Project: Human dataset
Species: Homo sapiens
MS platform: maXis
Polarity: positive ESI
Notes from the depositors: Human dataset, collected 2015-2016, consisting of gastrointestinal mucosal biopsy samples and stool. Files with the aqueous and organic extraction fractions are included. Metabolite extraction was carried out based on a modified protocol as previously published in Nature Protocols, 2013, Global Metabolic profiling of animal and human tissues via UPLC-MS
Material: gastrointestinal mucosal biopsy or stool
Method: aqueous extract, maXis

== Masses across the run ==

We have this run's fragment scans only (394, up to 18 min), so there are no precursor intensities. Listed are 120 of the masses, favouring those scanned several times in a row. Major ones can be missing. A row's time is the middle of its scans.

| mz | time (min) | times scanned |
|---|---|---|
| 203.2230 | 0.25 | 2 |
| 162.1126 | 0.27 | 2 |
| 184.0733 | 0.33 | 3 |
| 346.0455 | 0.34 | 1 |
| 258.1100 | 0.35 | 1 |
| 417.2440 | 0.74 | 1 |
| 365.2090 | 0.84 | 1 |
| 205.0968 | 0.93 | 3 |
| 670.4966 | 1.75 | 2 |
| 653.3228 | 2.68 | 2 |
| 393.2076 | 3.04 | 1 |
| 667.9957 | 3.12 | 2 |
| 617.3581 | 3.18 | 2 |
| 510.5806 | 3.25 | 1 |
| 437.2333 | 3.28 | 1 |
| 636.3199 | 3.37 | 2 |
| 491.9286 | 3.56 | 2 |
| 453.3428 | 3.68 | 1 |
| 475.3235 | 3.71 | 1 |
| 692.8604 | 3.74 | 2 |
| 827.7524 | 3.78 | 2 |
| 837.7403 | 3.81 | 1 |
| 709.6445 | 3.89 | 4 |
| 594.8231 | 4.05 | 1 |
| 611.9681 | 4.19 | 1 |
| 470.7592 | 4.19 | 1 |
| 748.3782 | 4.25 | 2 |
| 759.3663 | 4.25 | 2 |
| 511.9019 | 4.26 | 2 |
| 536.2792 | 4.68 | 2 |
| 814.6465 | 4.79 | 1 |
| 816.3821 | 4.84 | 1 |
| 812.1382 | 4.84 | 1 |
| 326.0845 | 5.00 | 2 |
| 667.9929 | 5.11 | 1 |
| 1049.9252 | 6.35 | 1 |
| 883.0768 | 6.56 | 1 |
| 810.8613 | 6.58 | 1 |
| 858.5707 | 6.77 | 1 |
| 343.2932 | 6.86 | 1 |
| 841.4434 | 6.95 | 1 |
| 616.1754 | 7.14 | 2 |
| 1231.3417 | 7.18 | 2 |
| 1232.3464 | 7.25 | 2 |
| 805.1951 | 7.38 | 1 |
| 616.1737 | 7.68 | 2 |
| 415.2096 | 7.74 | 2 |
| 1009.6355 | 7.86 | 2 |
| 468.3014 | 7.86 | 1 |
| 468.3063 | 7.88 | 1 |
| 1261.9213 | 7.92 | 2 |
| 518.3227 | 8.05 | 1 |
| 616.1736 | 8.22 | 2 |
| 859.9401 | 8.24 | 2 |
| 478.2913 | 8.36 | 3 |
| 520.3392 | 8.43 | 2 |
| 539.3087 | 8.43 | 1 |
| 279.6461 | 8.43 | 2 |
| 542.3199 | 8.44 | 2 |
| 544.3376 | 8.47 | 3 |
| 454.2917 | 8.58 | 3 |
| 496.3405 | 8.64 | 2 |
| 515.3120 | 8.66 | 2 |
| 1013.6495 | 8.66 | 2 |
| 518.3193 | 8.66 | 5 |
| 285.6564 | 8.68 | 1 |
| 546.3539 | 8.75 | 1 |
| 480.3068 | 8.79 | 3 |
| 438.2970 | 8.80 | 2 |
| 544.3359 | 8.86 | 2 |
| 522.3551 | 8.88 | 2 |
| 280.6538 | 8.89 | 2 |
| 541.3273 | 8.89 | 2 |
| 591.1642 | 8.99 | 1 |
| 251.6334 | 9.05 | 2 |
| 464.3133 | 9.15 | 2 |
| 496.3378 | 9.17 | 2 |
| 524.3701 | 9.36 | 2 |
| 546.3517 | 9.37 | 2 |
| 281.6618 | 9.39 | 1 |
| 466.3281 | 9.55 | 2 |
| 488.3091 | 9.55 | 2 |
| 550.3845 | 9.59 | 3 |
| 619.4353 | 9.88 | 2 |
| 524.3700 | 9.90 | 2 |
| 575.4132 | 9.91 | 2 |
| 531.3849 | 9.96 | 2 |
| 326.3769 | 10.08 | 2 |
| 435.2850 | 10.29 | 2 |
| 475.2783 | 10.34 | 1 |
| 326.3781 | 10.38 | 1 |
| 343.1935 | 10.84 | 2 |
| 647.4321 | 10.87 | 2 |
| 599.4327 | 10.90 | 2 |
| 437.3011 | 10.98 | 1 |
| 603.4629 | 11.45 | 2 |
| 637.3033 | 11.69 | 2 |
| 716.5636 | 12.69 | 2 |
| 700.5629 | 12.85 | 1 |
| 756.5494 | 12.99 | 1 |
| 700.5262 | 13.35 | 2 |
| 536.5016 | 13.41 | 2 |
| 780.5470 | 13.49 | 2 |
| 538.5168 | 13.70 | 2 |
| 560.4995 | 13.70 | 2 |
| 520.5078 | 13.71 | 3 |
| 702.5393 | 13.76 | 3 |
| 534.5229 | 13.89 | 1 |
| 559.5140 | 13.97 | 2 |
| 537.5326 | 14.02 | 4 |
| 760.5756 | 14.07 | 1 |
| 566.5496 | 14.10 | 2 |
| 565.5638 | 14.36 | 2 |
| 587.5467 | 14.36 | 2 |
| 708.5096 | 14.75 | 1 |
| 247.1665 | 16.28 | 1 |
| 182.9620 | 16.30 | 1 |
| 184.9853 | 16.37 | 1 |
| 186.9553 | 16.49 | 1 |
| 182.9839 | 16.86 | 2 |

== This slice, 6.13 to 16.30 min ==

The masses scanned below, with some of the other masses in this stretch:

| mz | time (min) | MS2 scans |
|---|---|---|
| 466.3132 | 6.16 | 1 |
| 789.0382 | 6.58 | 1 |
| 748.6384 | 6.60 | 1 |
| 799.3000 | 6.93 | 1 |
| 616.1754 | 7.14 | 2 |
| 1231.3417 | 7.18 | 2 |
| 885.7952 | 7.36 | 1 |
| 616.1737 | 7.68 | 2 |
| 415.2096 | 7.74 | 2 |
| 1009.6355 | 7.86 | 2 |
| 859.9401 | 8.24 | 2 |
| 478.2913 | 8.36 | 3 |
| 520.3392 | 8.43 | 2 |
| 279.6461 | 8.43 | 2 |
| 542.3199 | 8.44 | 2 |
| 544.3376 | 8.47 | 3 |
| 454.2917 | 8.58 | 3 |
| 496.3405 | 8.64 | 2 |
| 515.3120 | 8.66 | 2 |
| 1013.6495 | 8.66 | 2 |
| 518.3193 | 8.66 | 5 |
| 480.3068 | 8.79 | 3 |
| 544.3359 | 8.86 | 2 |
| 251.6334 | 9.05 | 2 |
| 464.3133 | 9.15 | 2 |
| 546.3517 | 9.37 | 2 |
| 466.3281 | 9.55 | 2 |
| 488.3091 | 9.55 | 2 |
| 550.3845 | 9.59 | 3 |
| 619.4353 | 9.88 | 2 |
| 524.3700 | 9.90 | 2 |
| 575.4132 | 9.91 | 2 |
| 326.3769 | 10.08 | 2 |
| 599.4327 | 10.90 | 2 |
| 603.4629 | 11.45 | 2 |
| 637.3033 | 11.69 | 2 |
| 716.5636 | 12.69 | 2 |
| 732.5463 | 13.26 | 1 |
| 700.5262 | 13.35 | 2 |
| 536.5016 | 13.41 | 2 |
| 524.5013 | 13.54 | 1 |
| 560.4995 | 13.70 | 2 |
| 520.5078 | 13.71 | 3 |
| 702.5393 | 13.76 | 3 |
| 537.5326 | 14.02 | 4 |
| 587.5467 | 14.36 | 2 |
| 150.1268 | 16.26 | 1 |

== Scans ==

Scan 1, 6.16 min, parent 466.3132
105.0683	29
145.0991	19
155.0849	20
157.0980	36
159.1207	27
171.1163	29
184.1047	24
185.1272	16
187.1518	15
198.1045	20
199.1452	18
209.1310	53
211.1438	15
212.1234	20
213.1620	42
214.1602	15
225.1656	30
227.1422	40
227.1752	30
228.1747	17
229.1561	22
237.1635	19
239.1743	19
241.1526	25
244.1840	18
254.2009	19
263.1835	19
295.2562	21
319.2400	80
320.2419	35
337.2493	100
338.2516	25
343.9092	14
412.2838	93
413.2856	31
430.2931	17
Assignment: The ion is C26H44NO6+. Likely class: Steroids and steroid derivatives.
Peak formulas, by exact mass: m/z 105.0683 C8H9+ | m/z 155.0849 C12H11+ | m/z 171.1163 C13H15+ | m/z 209.1310 C16H17+ | m/z 213.1620 C16H21+ | m/z 227.1422 C16H19O+ | m/z 228.1747 C16H22N+ | m/z 229.1561 C16H21O+ | m/z 237.1635 C18H21+ | m/z 263.1835 C13H27O5+ | m/z 319.2400 C24H31+ | m/z 337.2493 C24H33O+ | m/z 412.2838 C26H38NO3+ (3 H2O lost) | m/z 430.2931 C26H40NO4+ (2 H2O lost)

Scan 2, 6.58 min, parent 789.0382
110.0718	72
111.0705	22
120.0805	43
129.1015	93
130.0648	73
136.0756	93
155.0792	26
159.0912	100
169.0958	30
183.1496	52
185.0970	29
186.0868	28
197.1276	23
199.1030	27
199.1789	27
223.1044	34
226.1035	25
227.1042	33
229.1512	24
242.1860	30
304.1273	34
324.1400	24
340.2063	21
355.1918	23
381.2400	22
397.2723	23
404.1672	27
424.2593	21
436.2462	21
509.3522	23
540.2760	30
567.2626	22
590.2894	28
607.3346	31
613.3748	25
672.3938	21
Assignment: By mass alone: 130.0648 C9H8N+, 120.0805 C8H10N+. Formula: undetermined. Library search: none.

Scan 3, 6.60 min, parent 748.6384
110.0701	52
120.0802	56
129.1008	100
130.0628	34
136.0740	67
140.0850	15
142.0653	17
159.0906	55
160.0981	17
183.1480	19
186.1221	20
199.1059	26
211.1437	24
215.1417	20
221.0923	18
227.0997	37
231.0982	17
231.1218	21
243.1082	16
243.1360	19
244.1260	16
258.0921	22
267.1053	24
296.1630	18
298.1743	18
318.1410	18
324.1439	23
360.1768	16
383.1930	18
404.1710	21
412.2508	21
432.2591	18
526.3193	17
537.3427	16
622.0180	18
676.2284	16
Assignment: By mass alone: 142.0653 C10H8N+, 120.0802 C8H10N+. Formula: undetermined. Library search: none.

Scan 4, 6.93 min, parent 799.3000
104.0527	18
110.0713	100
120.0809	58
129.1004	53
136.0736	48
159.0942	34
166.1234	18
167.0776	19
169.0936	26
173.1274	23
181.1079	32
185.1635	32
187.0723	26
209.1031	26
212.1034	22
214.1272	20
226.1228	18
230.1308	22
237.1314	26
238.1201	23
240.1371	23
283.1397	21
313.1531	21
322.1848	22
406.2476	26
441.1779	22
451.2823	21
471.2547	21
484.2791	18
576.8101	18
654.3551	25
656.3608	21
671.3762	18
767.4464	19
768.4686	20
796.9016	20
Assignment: By mass alone: 166.1234 C10H16NO+, 120.0809 C8H10N+. Formula: undetermined. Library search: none.

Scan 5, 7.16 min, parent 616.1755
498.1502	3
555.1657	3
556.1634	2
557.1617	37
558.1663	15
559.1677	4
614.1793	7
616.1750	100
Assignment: Candidate ion formulas, none certain: C28H30N3O13+ 0.23. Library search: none.

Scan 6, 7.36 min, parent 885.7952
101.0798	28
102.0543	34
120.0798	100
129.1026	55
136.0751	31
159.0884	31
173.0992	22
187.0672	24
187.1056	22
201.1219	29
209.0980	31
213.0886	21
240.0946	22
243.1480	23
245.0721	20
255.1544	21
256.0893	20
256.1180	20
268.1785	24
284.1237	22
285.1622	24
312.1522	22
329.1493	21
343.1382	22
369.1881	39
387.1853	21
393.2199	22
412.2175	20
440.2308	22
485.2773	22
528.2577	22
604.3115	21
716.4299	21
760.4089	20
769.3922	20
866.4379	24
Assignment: By mass alone: 129.1026 C6H13N2O+, 102.0543 C4H8NO2+. Formula: undetermined. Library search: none.

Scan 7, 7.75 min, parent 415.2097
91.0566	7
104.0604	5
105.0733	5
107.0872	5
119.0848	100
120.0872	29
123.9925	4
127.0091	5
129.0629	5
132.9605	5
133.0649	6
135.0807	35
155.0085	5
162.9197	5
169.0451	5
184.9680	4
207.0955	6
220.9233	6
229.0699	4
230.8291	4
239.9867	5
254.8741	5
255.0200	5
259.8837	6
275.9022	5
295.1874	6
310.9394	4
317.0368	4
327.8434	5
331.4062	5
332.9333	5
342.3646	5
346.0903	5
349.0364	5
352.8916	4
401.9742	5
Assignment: C22H32NaO6+; most likely C22H32O6 as [M+Na]+. No structure assigned.
Possible structures for C22H32O6 [M+Na]+ (probability): CC(=O)OC1(C)C(OC(=O)C2(C)OC2C)CCC2(C)CC(=O)C(=C(C)C)CC21: 0.47 | other: 0.53
Peak formulas, by exact mass: m/z 119.0848 C9H11+ | m/z 133.0649 C9H9O+ | m/z 135.0807 C9H11O+ | m/z 229.0699 C10H13O6+ (C12H19Na lost)

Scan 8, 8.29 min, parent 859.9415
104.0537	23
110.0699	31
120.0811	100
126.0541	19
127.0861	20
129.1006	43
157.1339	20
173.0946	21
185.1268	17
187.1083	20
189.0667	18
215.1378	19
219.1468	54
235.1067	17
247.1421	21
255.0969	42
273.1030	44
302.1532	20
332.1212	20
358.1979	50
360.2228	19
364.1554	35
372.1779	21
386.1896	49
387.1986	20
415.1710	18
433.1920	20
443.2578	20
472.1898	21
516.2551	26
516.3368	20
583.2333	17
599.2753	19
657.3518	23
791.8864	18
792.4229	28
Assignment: By mass alone: 157.1339 C8H17N2O+, 120.0811 C8H10N+. Formula: undetermined. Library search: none.

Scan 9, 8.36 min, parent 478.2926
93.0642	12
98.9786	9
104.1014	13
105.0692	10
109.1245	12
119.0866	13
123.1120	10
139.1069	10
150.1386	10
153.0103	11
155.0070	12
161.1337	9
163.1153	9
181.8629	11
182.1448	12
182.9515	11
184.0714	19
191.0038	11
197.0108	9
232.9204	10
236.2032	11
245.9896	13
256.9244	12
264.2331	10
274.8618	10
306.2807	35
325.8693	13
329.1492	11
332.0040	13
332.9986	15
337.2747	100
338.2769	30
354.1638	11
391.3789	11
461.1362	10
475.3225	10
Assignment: The ion is C23H45NO7P+.

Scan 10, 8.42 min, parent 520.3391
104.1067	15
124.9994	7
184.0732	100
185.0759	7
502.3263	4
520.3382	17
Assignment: lysophosphatidylcholine; LPC 18:2; C26H50NO7P; [M+H]+.
Peak formulas, by exact mass: m/z 104.1067 C5H14NO+ | m/z 124.9994 C2H6O4P+ | m/z 184.0732 C5H15NO4P+ | m/z 502.3263 C26H49NO6P+ (H2O lost) | m/z 520.3382 precursor

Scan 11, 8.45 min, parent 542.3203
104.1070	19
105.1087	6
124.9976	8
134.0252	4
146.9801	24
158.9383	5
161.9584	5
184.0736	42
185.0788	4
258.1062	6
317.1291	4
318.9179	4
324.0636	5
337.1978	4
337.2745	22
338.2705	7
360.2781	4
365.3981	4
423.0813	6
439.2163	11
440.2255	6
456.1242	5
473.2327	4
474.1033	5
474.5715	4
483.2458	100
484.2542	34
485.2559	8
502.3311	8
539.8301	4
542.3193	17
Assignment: Appears at about the same time as scan 10, and together they fit one molecule, C26H50NO7P, as [M+H]+ there and [M+Na]+ here. Probably LPC 18:2, C26H50NO7P, as [M+Na]+.
Peak formulas, by exact mass: m/z 104.1070 C5H14NO+ | m/z 146.9801 C2H5NaO4P+ | m/z 161.9584 C3HNO5P+ | m/z 337.2745 C21H37O3+ | m/z 483.2458 C23H41NaO7P+ (C3H9N lost) | m/z 502.3311 C26H49NO6P+ (HNaO lost) | m/z 542.3193 precursor

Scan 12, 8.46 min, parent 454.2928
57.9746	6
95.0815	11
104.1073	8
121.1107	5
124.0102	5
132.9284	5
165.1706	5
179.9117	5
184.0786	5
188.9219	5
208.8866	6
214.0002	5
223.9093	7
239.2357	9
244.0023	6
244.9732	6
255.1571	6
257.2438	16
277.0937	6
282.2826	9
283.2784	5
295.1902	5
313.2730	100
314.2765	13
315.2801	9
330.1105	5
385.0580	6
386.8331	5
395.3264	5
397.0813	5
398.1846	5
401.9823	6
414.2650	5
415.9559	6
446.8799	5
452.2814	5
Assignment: Ion formula probably C21H45NO7P+. Likely class: Glycerophospholipids.
Peak formulas, by exact mass: m/z 104.1073 C5H14NO+ | m/z 239.2357 C16H31O+ | m/z 313.2730 C19H37O3+ (C2H8NO4P lost)

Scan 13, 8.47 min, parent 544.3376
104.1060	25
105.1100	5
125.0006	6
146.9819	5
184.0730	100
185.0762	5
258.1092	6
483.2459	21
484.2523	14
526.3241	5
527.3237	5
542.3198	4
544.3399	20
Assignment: Tentatively the lipid LPC 20:4 (C28H50NO7P, [M+H]+).
Peak formulas, by exact mass: m/z 104.1060 C5H14NO+ | m/z 125.0006 C2H6O4P+ | m/z 184.0730 C5H15NO4P+ | m/z 258.1092 C8H21NO6P+ | m/z 526.3241 C28H49NO6P+ (H2O lost) | m/z 544.3399 precursor

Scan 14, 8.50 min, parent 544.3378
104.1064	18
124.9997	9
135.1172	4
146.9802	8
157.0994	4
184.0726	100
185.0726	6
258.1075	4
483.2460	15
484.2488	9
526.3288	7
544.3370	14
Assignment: Tentatively the lipid LPC 20:4 (C28H50NO7P, [M+H]+).
Peak formulas, by exact mass: m/z 104.1064 C5H14NO+ | m/z 124.9997 C2H6O4P+ | m/z 135.1172 C10H15+ | m/z 157.0994 C12H13+ | m/z 184.0726 C5H15NO4P+ | m/z 258.1075 C8H21NO6P+ | m/z 526.3288 C28H49NO6P+ (H2O lost) | m/z 544.3370 precursor

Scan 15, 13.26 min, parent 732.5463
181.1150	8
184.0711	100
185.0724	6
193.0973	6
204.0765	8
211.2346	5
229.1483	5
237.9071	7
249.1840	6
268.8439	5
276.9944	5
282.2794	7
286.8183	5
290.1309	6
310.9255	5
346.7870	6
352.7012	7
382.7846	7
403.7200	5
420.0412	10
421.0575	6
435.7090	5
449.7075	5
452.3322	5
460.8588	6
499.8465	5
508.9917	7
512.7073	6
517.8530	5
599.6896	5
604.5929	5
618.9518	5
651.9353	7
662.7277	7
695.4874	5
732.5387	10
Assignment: Tentatively the lipid PC 32:1 (C40H78NO8P, [M+H]+).
Peak formulas, by exact mass: m/z 184.0711 C5H15NO4P+ | m/z 193.0973 C8H18O3P+ | m/z 204.0765 C8H15NO3P+ | m/z 249.1840 C16H25O2+ | m/z 282.2794 C18H36NO+

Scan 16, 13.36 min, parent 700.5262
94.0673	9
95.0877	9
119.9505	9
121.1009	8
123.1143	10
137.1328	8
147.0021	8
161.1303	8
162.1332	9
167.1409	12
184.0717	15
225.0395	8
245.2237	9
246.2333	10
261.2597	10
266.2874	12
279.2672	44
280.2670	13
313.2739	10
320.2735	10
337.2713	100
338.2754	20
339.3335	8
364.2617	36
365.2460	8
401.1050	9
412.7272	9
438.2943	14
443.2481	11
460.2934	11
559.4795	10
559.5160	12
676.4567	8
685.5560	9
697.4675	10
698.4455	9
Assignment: The ion is C39H75NO7P+. Likely class: Glycerophospholipids.
Peak formulas, by exact mass: m/z 121.1009 C9H13+ | m/z 137.1328 C10H17+ | m/z 184.0717 C5H15NO4P+ | m/z 245.2237 C18H29+ | m/z 279.2672 C19H35O+ | m/z 313.2739 C19H37O3+ | m/z 337.2713 C21H37O3+ | m/z 438.2943 C21H45NO6P+

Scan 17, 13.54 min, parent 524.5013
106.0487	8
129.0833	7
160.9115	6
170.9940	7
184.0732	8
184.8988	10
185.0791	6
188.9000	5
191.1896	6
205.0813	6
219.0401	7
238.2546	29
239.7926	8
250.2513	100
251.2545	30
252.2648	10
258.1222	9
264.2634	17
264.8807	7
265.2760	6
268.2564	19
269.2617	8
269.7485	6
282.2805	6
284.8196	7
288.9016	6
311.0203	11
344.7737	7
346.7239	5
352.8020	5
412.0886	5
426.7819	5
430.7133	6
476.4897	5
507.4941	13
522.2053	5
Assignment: Tentatively the lipid Cer 33:1;O2 (C33H65NO3, [M+H]+).

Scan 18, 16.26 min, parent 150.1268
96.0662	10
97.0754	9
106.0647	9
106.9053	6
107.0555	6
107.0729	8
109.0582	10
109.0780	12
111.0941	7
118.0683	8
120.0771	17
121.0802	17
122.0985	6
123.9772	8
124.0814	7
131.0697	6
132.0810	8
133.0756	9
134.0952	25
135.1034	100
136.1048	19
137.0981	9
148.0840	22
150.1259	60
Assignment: The ion is C10H16N+. This scan alone may not settle the call.
Peak formulas, by exact mass: m/z 106.0647 C7H8N+ (C3H8 lost) | m/z 134.0952 C9H12N+ (CH4 lost) | m/z 150.1259 precursor

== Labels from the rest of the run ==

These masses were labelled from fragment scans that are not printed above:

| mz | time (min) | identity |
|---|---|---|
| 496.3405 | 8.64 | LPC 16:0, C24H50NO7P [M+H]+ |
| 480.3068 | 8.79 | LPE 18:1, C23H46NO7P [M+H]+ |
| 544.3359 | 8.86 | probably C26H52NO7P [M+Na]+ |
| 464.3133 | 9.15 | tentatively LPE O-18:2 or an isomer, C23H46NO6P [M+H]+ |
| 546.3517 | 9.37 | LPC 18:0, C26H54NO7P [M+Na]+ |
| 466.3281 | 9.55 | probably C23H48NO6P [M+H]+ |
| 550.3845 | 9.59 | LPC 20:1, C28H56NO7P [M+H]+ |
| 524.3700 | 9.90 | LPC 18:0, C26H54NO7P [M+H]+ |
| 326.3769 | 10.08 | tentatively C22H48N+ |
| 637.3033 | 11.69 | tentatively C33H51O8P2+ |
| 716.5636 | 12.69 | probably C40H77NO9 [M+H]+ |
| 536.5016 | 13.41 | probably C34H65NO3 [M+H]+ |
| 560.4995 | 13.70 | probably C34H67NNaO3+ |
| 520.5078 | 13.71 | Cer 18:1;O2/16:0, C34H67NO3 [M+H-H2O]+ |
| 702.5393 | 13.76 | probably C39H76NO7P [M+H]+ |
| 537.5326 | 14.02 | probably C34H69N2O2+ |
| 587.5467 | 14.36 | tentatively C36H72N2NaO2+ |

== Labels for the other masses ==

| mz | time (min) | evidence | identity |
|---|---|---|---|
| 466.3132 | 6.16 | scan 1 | C26H44NO6+ |
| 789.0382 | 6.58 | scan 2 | unknown |
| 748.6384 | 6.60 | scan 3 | unknown |
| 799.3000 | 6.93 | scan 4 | unknown |
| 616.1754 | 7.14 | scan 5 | unknown |
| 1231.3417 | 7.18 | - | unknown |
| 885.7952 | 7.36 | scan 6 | unknown |
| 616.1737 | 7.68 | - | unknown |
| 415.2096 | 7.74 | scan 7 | probably C22H32O6 [M+Na]+ |
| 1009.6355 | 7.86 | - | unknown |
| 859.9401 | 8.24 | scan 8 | unknown |
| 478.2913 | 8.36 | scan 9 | probably C23H45NO7P+ |
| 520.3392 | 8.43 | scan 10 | LPC 18:2, C26H50NO7P [M+H]+ |
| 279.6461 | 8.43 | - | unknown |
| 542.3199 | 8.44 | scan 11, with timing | probably [M+Na]+ of the molecule that gives 520.3392 (LPC 18:2) |
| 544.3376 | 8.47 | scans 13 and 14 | tentatively LPC 20:4, C28H50NO7P [M+H]+ |
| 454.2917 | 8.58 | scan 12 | tentatively C21H45NO7P+ |
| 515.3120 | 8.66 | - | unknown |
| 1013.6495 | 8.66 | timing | probably [2M+Na]+ of the molecule that gives 496.3405 (LPC 16:0) |
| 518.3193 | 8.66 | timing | probably [M+Na]+ of the molecule that gives 496.3405 (LPC 16:0) |
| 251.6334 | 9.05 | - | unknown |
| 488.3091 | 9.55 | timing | probably [M+Na]+ of the molecule that gives 466.3281 (C23H48NO6P) |
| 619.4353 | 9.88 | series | probably a PEG-type polymer or detergent, in a series with steps of C2H4O |
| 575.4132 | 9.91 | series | probably a PEG-type polymer or detergent, in a series with steps of C2H4O |
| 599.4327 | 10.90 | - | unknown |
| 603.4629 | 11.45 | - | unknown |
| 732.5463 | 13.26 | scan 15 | tentatively PC 32:1, C40H78NO8P [M+H]+ |
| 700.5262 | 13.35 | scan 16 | C39H75NO7P+ |
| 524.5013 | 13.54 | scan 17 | tentatively Cer 33:1;O2, C33H65NO3 [M+H]+ |
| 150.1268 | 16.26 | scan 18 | probably C10H16N+ |

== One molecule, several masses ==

- At 8.43 min, 2 masses probably come from one molecule, LPC 18:2 (C26H50NO7P): 520.3392 [M+H]+ and 542.3199 [M+Na]+.
- At 8.64 min, 3 masses probably come from one molecule, LPC 16:0 (C24H50NO7P): 496.3405 [M+H]+, 518.3193 [M+Na]+ and 1013.6495 [2M+Na]+.
- At 9.55 min, 2 masses probably come from one molecule, C23H48NO6P: 466.3281 [M+H]+ and 488.3091 [M+Na]+.